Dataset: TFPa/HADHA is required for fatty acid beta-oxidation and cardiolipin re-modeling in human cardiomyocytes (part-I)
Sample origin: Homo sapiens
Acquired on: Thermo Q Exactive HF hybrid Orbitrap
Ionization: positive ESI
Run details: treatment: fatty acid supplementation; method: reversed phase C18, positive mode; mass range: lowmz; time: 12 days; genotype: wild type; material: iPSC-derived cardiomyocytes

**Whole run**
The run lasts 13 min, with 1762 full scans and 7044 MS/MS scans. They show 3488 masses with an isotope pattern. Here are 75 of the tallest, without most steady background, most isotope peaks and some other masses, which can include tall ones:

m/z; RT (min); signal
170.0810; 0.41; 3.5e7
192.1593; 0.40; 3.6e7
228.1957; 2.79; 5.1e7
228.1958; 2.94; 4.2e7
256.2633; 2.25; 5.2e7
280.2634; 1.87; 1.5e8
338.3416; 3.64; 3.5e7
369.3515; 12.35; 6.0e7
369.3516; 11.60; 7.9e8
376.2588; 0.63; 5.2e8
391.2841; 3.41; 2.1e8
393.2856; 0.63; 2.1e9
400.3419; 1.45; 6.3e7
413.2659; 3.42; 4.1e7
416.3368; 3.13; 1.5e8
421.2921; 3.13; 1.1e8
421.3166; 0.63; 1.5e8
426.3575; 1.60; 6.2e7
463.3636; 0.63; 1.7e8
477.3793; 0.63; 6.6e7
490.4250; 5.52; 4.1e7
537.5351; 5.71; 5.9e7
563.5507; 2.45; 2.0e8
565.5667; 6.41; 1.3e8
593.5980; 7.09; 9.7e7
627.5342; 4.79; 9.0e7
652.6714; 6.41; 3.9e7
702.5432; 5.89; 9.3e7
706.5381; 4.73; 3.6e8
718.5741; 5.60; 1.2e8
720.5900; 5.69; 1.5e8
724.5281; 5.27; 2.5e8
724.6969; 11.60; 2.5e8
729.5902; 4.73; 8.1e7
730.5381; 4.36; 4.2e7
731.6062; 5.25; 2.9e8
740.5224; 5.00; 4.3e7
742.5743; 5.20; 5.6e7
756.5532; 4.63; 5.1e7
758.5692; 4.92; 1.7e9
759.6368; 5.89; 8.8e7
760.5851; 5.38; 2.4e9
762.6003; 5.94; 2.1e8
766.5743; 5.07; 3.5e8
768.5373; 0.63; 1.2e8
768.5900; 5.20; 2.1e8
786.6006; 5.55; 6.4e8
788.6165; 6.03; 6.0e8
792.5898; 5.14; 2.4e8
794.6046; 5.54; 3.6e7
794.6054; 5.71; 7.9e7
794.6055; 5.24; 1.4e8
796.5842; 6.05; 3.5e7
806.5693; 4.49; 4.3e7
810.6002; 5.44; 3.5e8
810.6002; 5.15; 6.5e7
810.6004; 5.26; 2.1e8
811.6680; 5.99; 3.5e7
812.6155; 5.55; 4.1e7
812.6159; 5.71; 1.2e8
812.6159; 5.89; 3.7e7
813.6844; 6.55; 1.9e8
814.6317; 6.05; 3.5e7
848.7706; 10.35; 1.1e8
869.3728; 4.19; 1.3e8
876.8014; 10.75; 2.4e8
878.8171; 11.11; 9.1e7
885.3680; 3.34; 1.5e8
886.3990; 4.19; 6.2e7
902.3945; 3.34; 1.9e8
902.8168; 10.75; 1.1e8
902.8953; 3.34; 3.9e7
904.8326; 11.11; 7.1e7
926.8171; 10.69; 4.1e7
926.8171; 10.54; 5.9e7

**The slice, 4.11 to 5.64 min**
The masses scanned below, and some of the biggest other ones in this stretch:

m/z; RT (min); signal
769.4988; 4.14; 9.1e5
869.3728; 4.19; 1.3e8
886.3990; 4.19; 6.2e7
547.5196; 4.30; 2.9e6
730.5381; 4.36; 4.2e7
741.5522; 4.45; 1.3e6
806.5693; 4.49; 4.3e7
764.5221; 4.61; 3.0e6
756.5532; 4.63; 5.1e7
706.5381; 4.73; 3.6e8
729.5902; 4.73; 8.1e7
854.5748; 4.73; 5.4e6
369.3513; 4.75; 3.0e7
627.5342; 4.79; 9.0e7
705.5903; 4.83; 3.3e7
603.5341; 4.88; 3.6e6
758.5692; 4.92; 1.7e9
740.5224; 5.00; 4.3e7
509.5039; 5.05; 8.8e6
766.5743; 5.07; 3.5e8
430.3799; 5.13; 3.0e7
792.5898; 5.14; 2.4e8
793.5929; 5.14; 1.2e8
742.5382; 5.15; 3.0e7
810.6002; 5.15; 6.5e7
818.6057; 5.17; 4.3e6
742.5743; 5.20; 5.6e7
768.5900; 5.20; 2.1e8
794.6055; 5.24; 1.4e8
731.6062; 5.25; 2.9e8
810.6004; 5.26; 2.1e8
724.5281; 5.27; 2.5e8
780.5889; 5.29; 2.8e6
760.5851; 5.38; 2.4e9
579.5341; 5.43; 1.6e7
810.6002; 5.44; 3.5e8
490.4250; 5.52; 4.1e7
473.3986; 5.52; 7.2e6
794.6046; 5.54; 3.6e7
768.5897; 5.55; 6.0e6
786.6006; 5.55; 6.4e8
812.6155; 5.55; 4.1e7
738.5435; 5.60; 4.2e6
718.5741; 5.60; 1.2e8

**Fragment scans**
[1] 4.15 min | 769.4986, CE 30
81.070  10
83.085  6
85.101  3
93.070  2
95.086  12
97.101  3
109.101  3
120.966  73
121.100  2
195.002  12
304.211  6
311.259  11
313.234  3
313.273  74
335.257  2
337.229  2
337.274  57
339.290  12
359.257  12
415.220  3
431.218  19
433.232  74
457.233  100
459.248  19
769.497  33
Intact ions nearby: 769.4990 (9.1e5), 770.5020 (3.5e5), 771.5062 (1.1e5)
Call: Best ion formula, uncertain: C40H75NaO10P+.
Peaks: 769.497: C40H75NaO10P+ precursor; 459.248: C21H41NaO7P+; 457.233: C21H39NaO7P+; 433.232: C19H39NaO7P+; 431.218: C19H37NaO7P+; 359.257: C21H36NaO3+; 337.274: C21H37O3+; 313.273: C19H37O3+; 311.259: C19H35O3+; 195.002: C3H9NaO6P+; 95.086: C7H11+; 83.085: C6H11+; 81.070: C6H9+

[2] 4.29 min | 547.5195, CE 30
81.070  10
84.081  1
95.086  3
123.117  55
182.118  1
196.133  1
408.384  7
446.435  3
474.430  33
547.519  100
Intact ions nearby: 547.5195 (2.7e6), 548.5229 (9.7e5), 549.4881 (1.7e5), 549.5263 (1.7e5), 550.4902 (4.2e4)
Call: Composition C35H67N2O2+; not identified further. Confidence 0.93.
Peaks: 547.519: C35H67N2O2+ precursor; 474.430: C31H56NO2+ loss of C4H11N; 446.435: C30H56NO+; 408.384: C26H50NO2+; 123.117: C9H15+; 95.086: C7H11+; 81.070: C6H9+

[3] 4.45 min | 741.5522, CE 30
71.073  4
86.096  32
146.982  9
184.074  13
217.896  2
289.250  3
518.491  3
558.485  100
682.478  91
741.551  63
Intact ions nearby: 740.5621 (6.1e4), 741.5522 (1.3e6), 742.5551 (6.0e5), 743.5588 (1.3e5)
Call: Ion C39H79N2NaO7P+, likely [M+Na]+ of C39H79N2O7P; structure open. Confidence 0.97. Likely class: Sphingolipids.
Peaks: 741.551: C39H79N2NaO7P+ precursor; 682.478: C36H70NNaO7P+ loss of C3H9N; 558.485: C34H65NNaO3+; 146.982: C2H5NaO4P+; 86.096: C5H12N+

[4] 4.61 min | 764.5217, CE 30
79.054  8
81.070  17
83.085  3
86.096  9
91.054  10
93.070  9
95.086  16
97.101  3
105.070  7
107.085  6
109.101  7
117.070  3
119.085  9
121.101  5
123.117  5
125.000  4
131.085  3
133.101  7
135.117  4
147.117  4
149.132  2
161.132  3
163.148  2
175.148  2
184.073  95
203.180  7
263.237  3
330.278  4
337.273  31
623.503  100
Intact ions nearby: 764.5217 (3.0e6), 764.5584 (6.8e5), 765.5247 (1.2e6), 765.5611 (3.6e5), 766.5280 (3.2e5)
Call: Composition C43H75NO8P+; not identified further. Confidence 1.00. Likely class: Glycerophospholipids.
Peaks: 623.503: C41H67O4+; 337.273: C21H37O3+; 203.180: C15H23+; 184.073: C5H15NO4P+; 133.101: C10H13+; 123.117: C9H15+; 121.101: C9H13+; 119.085: C9H11+; 109.101: C8H13+; 107.085: C8H11+; 105.070: C8H9+; 95.086: C7H11+; 93.070: C7H9+; 91.054: C7H7+; 86.096: C5H12N+; 81.070: C6H9+; 79.054: C6H7+

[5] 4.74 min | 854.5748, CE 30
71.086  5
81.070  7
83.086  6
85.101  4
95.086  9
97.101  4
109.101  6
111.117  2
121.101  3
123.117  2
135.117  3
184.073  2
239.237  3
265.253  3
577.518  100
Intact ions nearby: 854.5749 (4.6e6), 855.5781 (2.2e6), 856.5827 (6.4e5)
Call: Fragments are those of a phosphatidylinositol. Mass fits PI 34:1, C43H81O13P, as [M+NH4]+.
Peaks: 577.518: C37H69O4+; 109.101: C8H13+; 97.101: C7H13+; 95.086: C7H11+; 83.086: C6H11+; 81.070: C6H9+; 71.086: C5H11+

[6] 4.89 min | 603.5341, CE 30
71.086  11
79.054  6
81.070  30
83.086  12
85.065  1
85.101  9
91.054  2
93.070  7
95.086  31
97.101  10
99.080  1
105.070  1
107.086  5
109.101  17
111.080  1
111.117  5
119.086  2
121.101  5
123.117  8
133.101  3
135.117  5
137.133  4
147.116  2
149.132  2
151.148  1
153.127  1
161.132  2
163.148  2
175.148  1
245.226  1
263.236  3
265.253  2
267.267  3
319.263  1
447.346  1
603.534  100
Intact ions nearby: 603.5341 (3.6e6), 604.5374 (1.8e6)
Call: Composition C39H71O4+; not identified further. Confidence 0.99. Likely class: Glycerolipids.
Peaks: 603.534: C39H71O4+ precursor; 265.253: C18H33O+; 263.236: C18H31O+; 175.148: C13H19+; 163.148: C12H19+; 161.132: C12H17+; 151.148: C11H19+; 149.132: C11H17+; 147.116: C11H15+; 137.133: C10H17+; 135.117: C10H15+; 133.101: C10H13+; 123.117: C9H15+; 121.101: C9H13+; 119.086: C9H11+; 111.117: C8H15+; 109.101: C8H13+; 107.086: C8H11+; 105.070: C8H9+; 99.080: C6H11O+; 97.101: C7H13+; 95.086: C7H11+; 93.070: C7H9+; 91.054: C7H7+; 85.101: C6H13+; 83.086: C6H11+; 81.070: C6H9+; 79.054: C6H7+; 71.086: C5H11+

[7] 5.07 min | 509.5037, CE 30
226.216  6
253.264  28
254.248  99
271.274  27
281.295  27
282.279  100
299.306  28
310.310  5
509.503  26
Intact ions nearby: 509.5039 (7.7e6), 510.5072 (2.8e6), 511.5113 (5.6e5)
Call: Ion C32H65N2O2+, likely [M+H]+ of C32H64N2O2; structure open. Confidence 0.94. Likely class: Fatty Acyls.
Candidates for C32H64N2O2 [M+H]+, with the chance of each: N-[2-(tetradecanoylamino)ethyl]hexadecanamide, CCCCCCCCCCCCCCCC(=O)NCCNC(=O)CCCCCCCCCCCCC, p=0.50; none of these, p=0.50
Peaks: 509.503: C32H65N2O2+ precursor; 310.310: C20H40NO+; 299.306: C18H39N2O+; 282.279: C18H36NO+; 281.295: C18H37N2+; 271.274: C16H35N2O+; 254.248: C16H32NO+; 253.264: C16H33N2+; 226.216: C14H28NO+

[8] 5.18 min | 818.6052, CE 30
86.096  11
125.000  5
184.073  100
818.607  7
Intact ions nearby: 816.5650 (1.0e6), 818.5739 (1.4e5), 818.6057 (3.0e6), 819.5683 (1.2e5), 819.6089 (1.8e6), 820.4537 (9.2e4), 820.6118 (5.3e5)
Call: ether phosphatidylcholine; PC O-40:7; C48H84NO7P; [M+H]+.
Peaks: 818.607: C48H85NO7P+ precursor; 184.073: C5H15NO4P+; 125.000: C2H6O4P+; 86.096: C5H12N+

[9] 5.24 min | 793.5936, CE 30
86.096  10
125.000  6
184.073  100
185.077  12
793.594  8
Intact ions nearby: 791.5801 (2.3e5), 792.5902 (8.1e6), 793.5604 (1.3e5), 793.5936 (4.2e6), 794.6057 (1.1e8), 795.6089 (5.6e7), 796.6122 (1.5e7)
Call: Probably PC O-38:6, C46H82NO7P, as [M+H]+. The selected precursor is its M+1 isotope peak. Confidence 0.83.

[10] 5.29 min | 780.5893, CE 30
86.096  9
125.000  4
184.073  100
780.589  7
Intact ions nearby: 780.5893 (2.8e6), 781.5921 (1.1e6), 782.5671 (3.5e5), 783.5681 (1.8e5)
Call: Ion C45H83NO7P+, likely [M+H]+ of C45H82NO7P; structure open. Confidence 0.96. Likely class: Glycerophospholipids.
Peaks: 780.589: C45H83NO7P+ precursor; 184.073: C5H15NO4P+; 125.000: C2H6O4P+; 86.096: C5H12N+

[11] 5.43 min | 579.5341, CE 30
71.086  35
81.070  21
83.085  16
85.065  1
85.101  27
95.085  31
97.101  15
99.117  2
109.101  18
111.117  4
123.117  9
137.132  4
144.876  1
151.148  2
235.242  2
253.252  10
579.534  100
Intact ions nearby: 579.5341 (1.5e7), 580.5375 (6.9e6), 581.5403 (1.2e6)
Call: Best ion formula, uncertain: C37H71O4+.
Peaks: 579.534: C37H71O4+ precursor; 253.252: C17H33O+; 235.242: C17H31+; 151.148: C11H19+; 137.132: C10H17+; 123.117: C9H15+; 111.117: C8H15+; 109.101: C8H13+; 99.117: C7H15+; 97.101: C7H13+; 95.085: C7H11+; 85.101: C6H13+; 83.085: C6H11+; 81.070: C6H9+; 71.086: C5H11+

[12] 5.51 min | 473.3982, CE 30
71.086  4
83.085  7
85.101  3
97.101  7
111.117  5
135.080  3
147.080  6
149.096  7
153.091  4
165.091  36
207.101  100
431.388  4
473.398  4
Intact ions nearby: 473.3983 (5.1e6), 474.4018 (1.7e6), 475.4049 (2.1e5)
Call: alpha-TOCHOPHERYL ACETATE, C31H52O3, [M+H]+, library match (level 2). SMILES CC(=O)Oc1c(C)c(C)c2c(c1C)CCC(C)(CCCC(C)CCCC(C)CCCC(C)C)O2 Chain, branch and double-bond positions are not determined. Compound class: Lipids and lipid-like molecules / Prenol lipids.
Peaks: 473.398: C31H53O3+ precursor; 431.388: C29H51O2+ loss of C2H2O; 207.101: C12H15O3+; 165.091: C10H13O2+; 153.091: C9H13O2+; 149.096: C10H13O+; 147.080: C10H11O+; 111.117: C8H15+; 97.101: C7H13+; 83.085: C6H11+

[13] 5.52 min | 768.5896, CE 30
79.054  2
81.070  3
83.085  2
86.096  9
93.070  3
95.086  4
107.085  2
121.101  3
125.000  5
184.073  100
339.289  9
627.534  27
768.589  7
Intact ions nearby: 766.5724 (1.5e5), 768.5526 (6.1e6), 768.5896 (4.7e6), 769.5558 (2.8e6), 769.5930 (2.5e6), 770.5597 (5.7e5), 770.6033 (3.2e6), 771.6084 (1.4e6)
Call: Best ion formula, uncertain: C44H83NO7P+. Confidence 0.89. Likely class: Glycerophospholipids. The spectrum may be mixed.
Peaks: 768.589: C44H83NO7P+ precursor; 627.534: C41H71O4+; 339.289: C21H39O3+; 184.073: C5H15NO4P+; 125.000: C2H6O4P+; 86.096: C5H12N+

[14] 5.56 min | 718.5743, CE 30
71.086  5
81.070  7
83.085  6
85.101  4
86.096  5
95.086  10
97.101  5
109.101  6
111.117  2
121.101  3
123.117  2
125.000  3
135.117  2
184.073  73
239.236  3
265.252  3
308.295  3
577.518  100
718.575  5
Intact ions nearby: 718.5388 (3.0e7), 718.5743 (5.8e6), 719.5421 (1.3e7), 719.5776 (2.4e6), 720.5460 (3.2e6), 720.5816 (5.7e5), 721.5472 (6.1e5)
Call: Ion C40H81NO7P+, likely [M+H]+ of C40H80NO7P; structure open. Confidence 0.91. Likely class: Glycerophospholipids. A better scan would help confirm this. The spectrum may be mixed.
Peaks: 718.575: C40H81NO7P+ precursor; 577.518: C37H69O4+; 184.073: C5H15NO4P+; 109.101: C8H13+; 97.101: C7H13+; 95.086: C7H11+; 86.096: C5H12N+; 85.101: C6H13+; 83.085: C6H11+; 81.070: C6H9+; 71.086: C5H11+

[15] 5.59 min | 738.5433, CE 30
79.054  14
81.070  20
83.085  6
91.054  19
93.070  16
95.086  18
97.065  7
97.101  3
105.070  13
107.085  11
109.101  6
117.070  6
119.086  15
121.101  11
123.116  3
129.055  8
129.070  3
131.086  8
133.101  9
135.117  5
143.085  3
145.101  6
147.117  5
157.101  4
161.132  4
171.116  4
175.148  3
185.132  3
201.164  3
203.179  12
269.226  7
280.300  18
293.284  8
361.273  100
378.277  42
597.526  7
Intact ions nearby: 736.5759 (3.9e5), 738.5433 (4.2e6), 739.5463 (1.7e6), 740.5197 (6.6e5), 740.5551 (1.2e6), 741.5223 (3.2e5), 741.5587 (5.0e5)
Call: Ion C42H77NO7P+, likely [M+H]+ of C42H76NO7P; structure open. Confidence 0.95. Likely class: Glycerophospholipids.
Peaks: 597.526: C40H69O3+; 378.277: C19H41NO4P+; 361.273: C23H37O3+; 293.284: C20H37O+; 280.300: C19H38N+; 269.226: C20H29+; 203.179: C15H23+; 157.101: C12H13+; 147.117: C11H15+; 145.101: C11H13+; 135.117: C10H15+; 133.101: C10H13+; 131.086: C10H11+; 129.055: C6H9O3+; 121.101: C9H13+; 119.086: C9H11+; 117.070: C9H9+; 109.101: C8H13+; 107.085: C8H11+; 105.070: C8H9+; 97.065: C6H9O+; 95.086: C7H11+; 93.070: C7H9+; 91.054: C7H7+; 83.085: C6H11+; 81.070: C6H9+; 79.054: C6H7+

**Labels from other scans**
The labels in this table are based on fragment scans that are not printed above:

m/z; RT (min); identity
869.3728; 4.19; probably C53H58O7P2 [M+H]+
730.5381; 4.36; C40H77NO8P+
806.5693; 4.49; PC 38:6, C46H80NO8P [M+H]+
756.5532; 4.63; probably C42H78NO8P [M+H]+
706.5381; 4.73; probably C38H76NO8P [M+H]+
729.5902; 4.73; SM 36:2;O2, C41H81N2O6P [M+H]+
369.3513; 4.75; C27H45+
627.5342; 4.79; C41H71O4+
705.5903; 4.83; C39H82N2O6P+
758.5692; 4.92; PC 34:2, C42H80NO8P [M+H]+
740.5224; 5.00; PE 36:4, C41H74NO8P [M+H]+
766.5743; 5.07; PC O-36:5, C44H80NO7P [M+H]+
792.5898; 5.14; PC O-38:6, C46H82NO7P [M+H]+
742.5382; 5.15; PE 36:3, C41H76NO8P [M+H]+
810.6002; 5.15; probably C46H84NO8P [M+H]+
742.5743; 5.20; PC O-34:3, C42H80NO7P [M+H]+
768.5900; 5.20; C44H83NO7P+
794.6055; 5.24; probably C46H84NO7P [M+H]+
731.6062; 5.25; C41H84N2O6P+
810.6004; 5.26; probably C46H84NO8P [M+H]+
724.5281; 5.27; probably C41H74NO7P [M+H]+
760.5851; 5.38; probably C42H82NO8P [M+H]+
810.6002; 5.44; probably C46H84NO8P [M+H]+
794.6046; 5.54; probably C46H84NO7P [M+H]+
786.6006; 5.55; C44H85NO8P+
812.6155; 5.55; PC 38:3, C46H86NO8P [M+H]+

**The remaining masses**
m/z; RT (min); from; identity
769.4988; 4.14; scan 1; tentatively C40H75NaO10P+
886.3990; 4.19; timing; probably [M+NH4]+ of the molecule that gives 869.3728 (C53H58O7P2)
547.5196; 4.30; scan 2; C35H67N2O2+
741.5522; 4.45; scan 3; probably C39H79N2O7P [M+Na]+
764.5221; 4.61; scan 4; C43H75NO8P+
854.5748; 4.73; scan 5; PI 34:1, C43H81O13P [M+NH4]+
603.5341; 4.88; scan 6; C39H71O4+
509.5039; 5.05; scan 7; probably C32H64N2O2 [M+H]+
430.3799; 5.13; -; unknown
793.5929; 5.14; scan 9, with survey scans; probably an isotope peak of 792.5898
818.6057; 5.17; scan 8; PC O-40:7, C48H84NO7P [M+H]+
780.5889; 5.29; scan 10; probably C45H82NO7P [M+H]+
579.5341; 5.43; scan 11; tentatively C37H71O4+
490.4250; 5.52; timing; probably [M+NH4]+ of the molecule that gives 473.3986 (putatively alpha-TOCHOPHERYL ACETATE or an isomer)
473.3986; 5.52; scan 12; putatively alpha-TOCHOPHERYL ACETATE or an isomer, C31H52O3 [M+H]+
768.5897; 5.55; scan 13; tentatively C44H83NO7P+ (the spectrum may be mixed)
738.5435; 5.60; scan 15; probably C42H76NO7P [M+H]+
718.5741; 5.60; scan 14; probably C40H80NO7P [M+H]+ (the spectrum may be mixed)

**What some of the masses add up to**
- At 4.19 min, 2 masses probably come from one molecule, C53H58O7P2: 869.3728 [M+H]+ and 886.3990 [M+NH4]+.
- At 5.52 min, 2 masses probably come from one molecule, putatively alpha-TOCHOPHERYL ACETATE or an isomer (C31H52O3): 473.3986 [M+H]+ and 490.4250 [M+NH4]+.